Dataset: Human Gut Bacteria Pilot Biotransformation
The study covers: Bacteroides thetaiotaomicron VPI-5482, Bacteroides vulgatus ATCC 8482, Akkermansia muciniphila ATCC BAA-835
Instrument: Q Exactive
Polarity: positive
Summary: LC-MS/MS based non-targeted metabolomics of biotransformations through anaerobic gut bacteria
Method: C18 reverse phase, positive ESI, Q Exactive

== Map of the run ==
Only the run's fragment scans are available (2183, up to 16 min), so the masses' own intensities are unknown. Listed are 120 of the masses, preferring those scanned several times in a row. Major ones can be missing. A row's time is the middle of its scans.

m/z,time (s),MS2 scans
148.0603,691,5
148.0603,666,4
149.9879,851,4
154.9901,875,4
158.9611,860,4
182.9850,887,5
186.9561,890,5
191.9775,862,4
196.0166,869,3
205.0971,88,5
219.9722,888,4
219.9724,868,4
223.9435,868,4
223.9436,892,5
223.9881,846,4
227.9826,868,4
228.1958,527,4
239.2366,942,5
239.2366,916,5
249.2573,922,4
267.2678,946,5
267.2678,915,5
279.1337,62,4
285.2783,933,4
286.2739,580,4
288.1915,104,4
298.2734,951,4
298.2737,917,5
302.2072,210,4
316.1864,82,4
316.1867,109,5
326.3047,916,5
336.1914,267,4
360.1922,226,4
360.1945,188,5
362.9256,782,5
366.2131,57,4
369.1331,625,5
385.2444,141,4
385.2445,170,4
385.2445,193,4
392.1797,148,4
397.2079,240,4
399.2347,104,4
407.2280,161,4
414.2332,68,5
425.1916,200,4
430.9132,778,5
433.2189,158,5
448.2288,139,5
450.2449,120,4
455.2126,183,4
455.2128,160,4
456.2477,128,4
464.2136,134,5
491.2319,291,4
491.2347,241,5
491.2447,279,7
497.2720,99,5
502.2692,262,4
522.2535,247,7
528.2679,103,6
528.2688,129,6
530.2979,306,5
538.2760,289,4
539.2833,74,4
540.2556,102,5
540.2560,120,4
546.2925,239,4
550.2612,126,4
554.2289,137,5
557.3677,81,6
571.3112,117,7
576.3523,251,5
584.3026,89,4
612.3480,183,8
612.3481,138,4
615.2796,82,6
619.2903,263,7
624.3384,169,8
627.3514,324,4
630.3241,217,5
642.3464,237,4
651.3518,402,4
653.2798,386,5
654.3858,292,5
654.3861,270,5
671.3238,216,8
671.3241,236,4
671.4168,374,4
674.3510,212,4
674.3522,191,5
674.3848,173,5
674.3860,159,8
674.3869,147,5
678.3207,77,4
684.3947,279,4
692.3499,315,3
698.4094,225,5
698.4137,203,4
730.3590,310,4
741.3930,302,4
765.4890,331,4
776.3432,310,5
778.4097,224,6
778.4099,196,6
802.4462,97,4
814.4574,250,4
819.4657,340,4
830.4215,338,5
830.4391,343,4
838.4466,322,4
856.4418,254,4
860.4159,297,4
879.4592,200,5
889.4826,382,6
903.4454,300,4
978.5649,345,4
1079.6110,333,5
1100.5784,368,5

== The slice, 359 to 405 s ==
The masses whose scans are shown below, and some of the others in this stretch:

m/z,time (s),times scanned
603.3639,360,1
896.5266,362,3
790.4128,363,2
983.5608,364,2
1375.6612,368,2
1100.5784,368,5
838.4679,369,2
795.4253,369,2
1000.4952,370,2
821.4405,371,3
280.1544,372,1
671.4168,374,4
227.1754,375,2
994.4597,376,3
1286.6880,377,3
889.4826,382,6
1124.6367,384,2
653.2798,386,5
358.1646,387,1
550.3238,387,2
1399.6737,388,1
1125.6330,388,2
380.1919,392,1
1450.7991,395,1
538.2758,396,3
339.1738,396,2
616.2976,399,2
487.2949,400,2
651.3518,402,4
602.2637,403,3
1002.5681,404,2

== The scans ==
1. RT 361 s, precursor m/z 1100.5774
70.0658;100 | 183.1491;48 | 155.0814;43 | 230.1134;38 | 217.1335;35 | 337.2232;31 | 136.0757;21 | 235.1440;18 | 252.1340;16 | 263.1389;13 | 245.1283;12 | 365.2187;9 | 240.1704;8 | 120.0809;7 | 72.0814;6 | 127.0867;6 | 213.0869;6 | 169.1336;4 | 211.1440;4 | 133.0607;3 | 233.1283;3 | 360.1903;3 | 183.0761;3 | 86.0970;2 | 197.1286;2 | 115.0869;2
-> [M+H]+ of C55H77N11O13; a weak lead is CCC(C)C(NC(=O)C1CCCN1C(=O)CNC(=O)C1CCCN1C(=O)C(Cc1ccccc1)NC(=O)C1CCCN1C(=O)C(Cc1ccc(O)cc1)NC(=O)C(N)C(C)C)C(=O)N1CCCC1C(=O)NC(CC(N)=O)C(=O)O or something close to it. Estimated probability 0.56. Class: Carboxylic acids and derivatives.
Annotated peaks:
  263.1389 C14H19N2O3+
  252.1340 C12H18N3O3+
  245.1283 C14H17N2O2+
  240.1704 C12H22N3O2+
  235.1440 C13H19N2O2+
  230.1134 C9H16N3O4+
  217.1335 C13H17N2O+
  213.0869 C9H13N2O4+
  183.1491 C10H19N2O+
  169.1336 C9H17N2O+
  155.0814 C7H11N2O2+
  136.0757 C8H10NO+
  127.0867 C6H11N2O+
  120.0809 C8H10N+
  72.0814 C4H10N+
  70.0658 C4H8N+

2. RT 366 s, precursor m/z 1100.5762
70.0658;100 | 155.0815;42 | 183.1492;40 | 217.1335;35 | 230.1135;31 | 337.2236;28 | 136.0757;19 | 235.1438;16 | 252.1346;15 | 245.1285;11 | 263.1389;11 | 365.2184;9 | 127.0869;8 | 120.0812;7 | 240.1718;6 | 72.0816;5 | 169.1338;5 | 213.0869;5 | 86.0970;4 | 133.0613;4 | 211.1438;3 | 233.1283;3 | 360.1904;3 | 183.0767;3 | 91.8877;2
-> [M+H]+ of C55H77N11O13; a weak lead is CCC(C)C(NC(=O)C1CCCN1C(=O)CNC(=O)C1CCCN1C(=O)C(Cc1ccccc1)NC(=O)C1CCCN1C(=O)C(Cc1ccc(O)cc1)NC(=O)C(N)C(C)C)C(=O)N1CCCC1C(=O)NC(CC(N)=O)C(=O)O or something close to it. Estimated probability 0.56. Class: Carboxylic acids and derivatives.
Annotated peaks:
  263.1389 C14H19N2O3+
  252.1346 C12H18N3O3+
  245.1285 C14H17N2O2+
  235.1438 C13H19N2O2+
  230.1135 C9H16N3O4+
  217.1335 C13H17N2O+
  213.0869 C9H13N2O4+
  183.1492 C10H19N2O+
  169.1338 C9H17N2O+
  155.0815 C7H11N2O2+
  136.0757 C8H10NO+
  127.0869 C6H11N2O+
  120.0812 C8H10N+
  72.0816 C4H10N+
  70.0658 C4H8N+

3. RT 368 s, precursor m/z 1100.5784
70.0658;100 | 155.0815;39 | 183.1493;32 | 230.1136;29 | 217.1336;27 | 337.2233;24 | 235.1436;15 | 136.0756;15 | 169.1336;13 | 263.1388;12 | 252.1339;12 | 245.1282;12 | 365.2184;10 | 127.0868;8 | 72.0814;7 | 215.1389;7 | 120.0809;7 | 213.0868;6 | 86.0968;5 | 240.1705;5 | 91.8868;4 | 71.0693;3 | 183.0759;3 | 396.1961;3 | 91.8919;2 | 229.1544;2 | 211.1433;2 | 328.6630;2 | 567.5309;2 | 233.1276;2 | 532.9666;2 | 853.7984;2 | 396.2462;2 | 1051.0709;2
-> [M+H]+ of C55H77N11O13; a weak lead is CCC(C)C(NC(=O)C1CCCN1C(=O)CNC(=O)C1CCCN1C(=O)C(Cc1ccccc1)NC(=O)C1CCCN1C(=O)C(Cc1ccc(O)cc1)NC(=O)C(N)C(C)C)C(=O)N1CCCC1C(=O)NC(CC(N)=O)C(=O)O or something close to it. Estimated probability 0.55.
Annotated peaks:
  263.1388 C14H19N2O3+
  252.1339 C12H18N3O3+
  245.1282 C14H17N2O2+
  240.1705 C12H22N3O2+
  235.1436 C13H19N2O2+
  230.1136 C9H16N3O4+
  217.1336 C13H17N2O+
  215.1389 C10H19N2O3+
  213.0868 C9H13N2O4+
  183.1493 C10H19N2O+
  169.1336 C9H17N2O+
  155.0815 C7H11N2O2+
  136.0756 C8H10NO+
  127.0868 C6H11N2O+
  120.0809 C8H10N+
  86.0968 C5H12N+
  72.0814 C4H10N+
  70.0658 C4H8N+

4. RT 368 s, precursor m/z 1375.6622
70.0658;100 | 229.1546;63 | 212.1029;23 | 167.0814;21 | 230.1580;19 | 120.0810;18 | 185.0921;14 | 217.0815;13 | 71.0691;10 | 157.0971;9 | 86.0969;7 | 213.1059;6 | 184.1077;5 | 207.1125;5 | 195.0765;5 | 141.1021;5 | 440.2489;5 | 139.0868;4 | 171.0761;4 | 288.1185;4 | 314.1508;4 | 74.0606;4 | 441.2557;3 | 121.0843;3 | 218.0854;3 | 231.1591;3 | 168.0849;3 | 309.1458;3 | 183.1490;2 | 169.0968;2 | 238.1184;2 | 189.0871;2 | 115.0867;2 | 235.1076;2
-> Small ions: 167.0814 C8H11N2O2+, 157.0971 C7H13N2O2+, 120.0810 C8H10N+, 86.0969 C5H12N+, 70.0658 C4H8N+. Possible markers: 120.0810 (phenylalanine immonium), 70.0658 (proline immonium).

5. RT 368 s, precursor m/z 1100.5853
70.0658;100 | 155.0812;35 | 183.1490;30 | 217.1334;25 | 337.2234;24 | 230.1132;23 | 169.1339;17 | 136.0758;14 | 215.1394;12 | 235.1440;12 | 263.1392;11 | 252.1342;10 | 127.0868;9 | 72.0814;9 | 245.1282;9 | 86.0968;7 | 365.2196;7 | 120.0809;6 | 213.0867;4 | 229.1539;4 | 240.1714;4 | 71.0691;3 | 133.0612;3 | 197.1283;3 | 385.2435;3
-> Small ions: 169.1339 C9H17N2O+, 136.0758 C8H10NO+, 127.0868 C6H11N2O+, 120.0809 C8H10N+, 86.0968 C5H12N+, 72.0814 C4H10N+, 70.0658 C4H8N+. Possible markers: 70.0658 (proline immonium).

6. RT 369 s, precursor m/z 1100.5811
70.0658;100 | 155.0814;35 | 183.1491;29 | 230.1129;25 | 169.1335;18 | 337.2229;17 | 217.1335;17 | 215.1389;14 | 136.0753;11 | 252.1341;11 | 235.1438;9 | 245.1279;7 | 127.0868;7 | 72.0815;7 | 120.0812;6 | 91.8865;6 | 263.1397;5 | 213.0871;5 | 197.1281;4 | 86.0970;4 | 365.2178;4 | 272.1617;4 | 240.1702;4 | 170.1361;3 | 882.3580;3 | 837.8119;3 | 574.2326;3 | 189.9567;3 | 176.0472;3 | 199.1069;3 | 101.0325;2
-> [M+H]+ of C55H77N11O13; a weak lead is CCC(C)C(NC(=O)C1CCCN1C(=O)CNC(=O)C1CCCN1C(=O)C(Cc1ccccc1)NC(=O)C1CCCN1C(=O)C(Cc1ccc(O)cc1)NC(=O)C(N)C(C)C)C(=O)N1CCCC1C(=O)NC(CC(N)=O)C(=O)O or something close to it. Estimated probability 0.55.
Annotated peaks:
  263.1397 C14H19N2O3+
  252.1341 C12H18N3O3+
  245.1279 C14H17N2O2+
  235.1438 C13H19N2O2+
  230.1129 C9H16N3O4+
  217.1335 C13H17N2O+
  215.1389 C10H19N2O3+
  213.0871 C9H13N2O4+
  197.1281 C10H17N2O2+
  183.1491 C10H19N2O+
  169.1335 C9H17N2O+
  155.0814 C7H11N2O2+
  136.0753 C8H10NO+
  127.0868 C6H11N2O+
  120.0812 C8H10N+
  86.0970 C5H12N+
  72.0815 C4H10N+
  70.0658 C4H8N+

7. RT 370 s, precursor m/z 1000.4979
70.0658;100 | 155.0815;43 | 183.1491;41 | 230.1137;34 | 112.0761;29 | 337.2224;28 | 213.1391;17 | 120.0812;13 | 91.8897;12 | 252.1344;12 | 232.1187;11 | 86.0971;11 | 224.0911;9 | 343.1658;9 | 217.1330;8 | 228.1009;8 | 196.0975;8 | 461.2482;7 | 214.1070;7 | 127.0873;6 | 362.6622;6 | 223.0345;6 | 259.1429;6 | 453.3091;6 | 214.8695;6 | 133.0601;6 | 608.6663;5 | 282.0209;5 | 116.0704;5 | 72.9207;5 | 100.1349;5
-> Small ions: 155.0815 C7H11N2O2+, 127.0873 C6H11N2O+, 120.0812 C8H10N+, 116.0704 C5H10NO2+, 112.0761 C6H10NO+, 86.0971 C5H12N+, 70.0658 C4H8N+. Possible markers: 70.0658 (proline immonium).

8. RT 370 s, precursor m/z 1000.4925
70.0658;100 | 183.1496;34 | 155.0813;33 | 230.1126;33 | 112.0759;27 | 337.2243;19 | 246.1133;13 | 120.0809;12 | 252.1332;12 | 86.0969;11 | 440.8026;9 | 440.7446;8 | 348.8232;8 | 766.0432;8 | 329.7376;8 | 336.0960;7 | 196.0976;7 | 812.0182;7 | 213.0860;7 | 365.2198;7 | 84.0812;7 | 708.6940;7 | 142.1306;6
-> Small ions: 120.0809 C8H10N+, 112.0759 C6H10NO+, 86.0969 C5H12N+, 84.0812 C5H10N+, 70.0658 C4H8N+. Possible markers: 70.0658 (proline immonium).

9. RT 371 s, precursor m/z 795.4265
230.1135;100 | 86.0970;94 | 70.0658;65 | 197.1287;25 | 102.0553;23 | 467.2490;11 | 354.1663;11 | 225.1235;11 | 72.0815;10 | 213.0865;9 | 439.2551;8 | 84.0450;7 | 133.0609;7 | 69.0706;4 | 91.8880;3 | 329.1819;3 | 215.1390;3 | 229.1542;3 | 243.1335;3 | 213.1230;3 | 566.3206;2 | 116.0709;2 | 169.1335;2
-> C36H59N8O12+; most likely C36H58N8O12 as [M+H]+. No structure assigned. Estimated probability 0.89.
Annotated peaks:
  230.1135 C9H16N3O4+
  225.1235 C11H17N2O3+
  213.0865 C9H13N2O4+
  197.1287 C10H17N2O2+
  133.0609 C4H9N2O3+
  102.0553 C4H8NO2+
  86.0970 C5H12N+
  84.0450 C4H6NO+
  72.0815 C4H10N+
  70.0658 C4H8N+
  69.0706 C5H9+

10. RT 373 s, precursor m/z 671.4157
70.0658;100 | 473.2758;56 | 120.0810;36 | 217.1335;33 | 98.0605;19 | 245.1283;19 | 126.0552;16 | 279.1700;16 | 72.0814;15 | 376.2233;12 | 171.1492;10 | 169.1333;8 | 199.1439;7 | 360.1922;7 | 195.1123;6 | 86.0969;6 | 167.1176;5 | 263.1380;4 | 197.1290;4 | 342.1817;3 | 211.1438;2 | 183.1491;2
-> [M+H]+ of C35H54N6O7; a weak lead is CC(C)CC(NC(=O)C(Cc1ccccc1)NC(=O)C1CCCN1C(=O)C1CCCN1C(=O)C(NC(=O)C(N)C(C)C)C(C)C)C(=O)O or something close to it. Estimated probability 0.61.
Annotated peaks:
  473.2758 C25H37N4O5+
  376.2233 C20H30N3O4+
  360.1922 C19H26N3O4+
  279.1700 C15H23N2O3+
  245.1283 C14H17N2O2+
  217.1335 C13H17N2O+
  199.1439 C10H19N2O2+
  197.1290 C10H17N2O2+
  195.1123 C10H15N2O2+
  171.1492 C9H19N2O+
  169.1333 C9H17N2O+
  167.1176 C9H15N2O+
  126.0552 C6H8NO2+
  120.0810 C8H10N+
  98.0605 C5H8NO+
  86.0969 C5H12N+
  72.0814 C4H10N+
  70.0658 C4H8N+

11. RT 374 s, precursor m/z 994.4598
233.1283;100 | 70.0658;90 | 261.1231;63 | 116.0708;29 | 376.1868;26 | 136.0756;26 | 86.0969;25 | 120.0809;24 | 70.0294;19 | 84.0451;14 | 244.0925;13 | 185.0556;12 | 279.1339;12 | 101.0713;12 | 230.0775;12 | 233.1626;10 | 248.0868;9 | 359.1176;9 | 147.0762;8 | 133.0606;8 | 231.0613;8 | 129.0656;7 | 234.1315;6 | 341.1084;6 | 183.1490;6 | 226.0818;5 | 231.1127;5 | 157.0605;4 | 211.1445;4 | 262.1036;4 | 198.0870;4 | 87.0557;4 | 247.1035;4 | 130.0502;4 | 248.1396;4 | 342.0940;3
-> Small ions: 147.0762 C5H11N2O3+, 136.0756 C8H10NO+, 129.0656 C5H9N2O2+, 120.0809 C8H10N+, 116.0708 C5H10NO2+, 101.0713 C4H9N2O+, 86.0969 C5H12N+, 84.0451 C4H6NO+, 70.0658 C4H8N+, 70.0294 C3H4NO+. Possible markers: 136.0756 (tyrosine immonium), 120.0809 (phenylalanine immonium), 70.0658 (proline immonium).

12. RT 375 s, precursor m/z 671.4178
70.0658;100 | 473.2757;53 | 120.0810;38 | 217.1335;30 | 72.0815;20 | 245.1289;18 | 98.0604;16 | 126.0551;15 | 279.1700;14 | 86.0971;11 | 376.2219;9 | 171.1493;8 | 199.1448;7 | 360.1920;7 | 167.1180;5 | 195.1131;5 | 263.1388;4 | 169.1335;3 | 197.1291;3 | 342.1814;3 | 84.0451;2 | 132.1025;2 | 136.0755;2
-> Small ions: 171.1493 C9H19N2O+, 167.1180 C9H15N2O+, 126.0551 C6H8NO2+, 120.0810 C8H10N+, 98.0604 C5H8NO+, 86.0971 C5H12N+, 72.0815 C4H10N+, 70.0658 C4H8N+. Possible markers: 120.0810 (phenylalanine immonium), 70.0658 (proline immonium).

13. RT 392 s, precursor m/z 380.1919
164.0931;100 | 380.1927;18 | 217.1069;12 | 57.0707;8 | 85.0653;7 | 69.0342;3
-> C17H26N5O5+; most likely C17H25N5O5 as [M+H]+. No structure assigned. Estimated probability 0.90.
Structure candidates for C17H25N5O5 [M+H]+, most likely first:
  CC(C)CC(=O)OCC1OC(n2cnc3c(N(C)C)ncnc32)C(O)C1O (in silico) 9%
  CCCCC(=O)OC1C(O)C(CO)OC1n1cnc2c(N(C)C)ncnc21 7%
  CCCCC(=O)OC1C(O)C(O)COC1n1cnc2c(N(C)C)ncnc21 4%
  Cc1nc2c(ncn2C2OC(CO)C(O)C2OC(=O)CC(C)C)c(=N)n1C 4%
  not listed 76%
Annotated peaks:
  380.1927 precursor
  217.1069 C10H17O5+
  164.0931 C7H10N5+
  85.0653 C5H9O+
  57.0707 C4H9+

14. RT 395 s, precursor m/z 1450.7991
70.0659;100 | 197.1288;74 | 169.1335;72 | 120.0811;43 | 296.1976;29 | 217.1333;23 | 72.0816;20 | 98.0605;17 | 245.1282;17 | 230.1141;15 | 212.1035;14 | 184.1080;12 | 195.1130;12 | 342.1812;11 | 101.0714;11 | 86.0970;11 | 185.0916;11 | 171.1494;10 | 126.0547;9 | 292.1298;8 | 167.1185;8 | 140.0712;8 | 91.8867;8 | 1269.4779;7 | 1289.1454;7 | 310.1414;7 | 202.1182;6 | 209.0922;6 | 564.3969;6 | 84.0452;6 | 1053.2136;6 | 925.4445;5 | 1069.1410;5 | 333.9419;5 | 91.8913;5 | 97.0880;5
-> Small ions: 171.1494 C9H19N2O+, 169.1335 C9H17N2O+, 167.1185 C9H15N2O+, 140.0712 C7H10NO2+, 120.0811 C8H10N+, 101.0714 C4H9N2O+, 98.0605 C5H8NO+, 86.0970 C5H12N+, 70.0659 C4H8N+. Possible markers: 120.0811 (phenylalanine immonium), 70.0659 (proline immonium).

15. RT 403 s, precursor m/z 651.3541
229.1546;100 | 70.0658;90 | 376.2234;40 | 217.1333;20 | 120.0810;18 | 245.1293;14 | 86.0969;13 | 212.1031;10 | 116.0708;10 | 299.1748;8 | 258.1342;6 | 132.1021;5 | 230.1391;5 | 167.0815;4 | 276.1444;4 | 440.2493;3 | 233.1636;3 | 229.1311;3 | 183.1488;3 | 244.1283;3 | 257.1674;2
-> Small ions: 120.0810 C8H10N+, 116.0708 C5H10NO2+, 86.0969 C5H12N+, 70.0658 C4H8N+. Possible markers: 120.0810 (phenylalanine immonium), 70.0658 (proline immonium).

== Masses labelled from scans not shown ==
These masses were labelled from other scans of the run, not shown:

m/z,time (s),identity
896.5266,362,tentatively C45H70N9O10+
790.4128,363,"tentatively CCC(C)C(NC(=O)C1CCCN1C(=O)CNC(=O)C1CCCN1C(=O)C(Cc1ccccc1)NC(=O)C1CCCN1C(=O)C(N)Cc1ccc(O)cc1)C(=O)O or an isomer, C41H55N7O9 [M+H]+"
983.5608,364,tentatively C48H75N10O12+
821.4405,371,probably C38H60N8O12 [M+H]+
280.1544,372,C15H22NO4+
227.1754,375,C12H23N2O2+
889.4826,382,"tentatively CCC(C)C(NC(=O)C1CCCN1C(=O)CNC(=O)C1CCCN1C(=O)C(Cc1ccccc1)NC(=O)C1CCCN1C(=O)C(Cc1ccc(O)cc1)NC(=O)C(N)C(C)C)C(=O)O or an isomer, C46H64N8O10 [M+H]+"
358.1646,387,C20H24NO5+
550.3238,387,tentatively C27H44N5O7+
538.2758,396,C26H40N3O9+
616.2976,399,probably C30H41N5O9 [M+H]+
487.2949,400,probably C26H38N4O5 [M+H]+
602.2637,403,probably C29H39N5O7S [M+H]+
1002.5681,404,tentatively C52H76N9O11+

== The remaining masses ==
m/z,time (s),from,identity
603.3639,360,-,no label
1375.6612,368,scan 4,no label
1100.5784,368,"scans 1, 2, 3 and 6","tentatively CCC(C)C(NC(=O)C1CCCN1C(=O)CNC(=O)C1CCCN1C(=O)C(Cc1ccccc1)NC(=O)C1CCCN1C(=O)C(Cc1ccc(O)cc1)NC(=O)C(N)C(C)C)C(=O)N1CCCC1C(=O)NC(CC(N)=O)C(=O)O or an isomer, C55H77N11O13 [M+H]+"
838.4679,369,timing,probably [M+NH4]+ of the molecule that gives 821.4405 (C38H60N8O12)
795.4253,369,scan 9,probably C36H58N8O12 [M+H]+
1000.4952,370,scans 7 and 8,no label
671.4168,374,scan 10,"tentatively CC(C)CC(NC(=O)C(Cc1ccccc1)NC(=O)C1CCCN1C(=O)C1CCCN1C(=O)C(NC(=O)C(N)C(C)C)C(C)C)C(=O)O or an isomer, C35H54N6O7 [M+H]+"
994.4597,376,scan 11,no label
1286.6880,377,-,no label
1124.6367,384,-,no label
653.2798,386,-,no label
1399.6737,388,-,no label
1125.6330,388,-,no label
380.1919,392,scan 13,probably C17H25N5O5 [M+H]+
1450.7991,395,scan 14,no label
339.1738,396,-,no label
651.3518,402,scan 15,no label

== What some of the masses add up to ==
- At 371 s, 2 masses probably come from one molecule, C38H60N8O12: 821.4405 [M+H]+ and 838.4679 [M+NH4]+.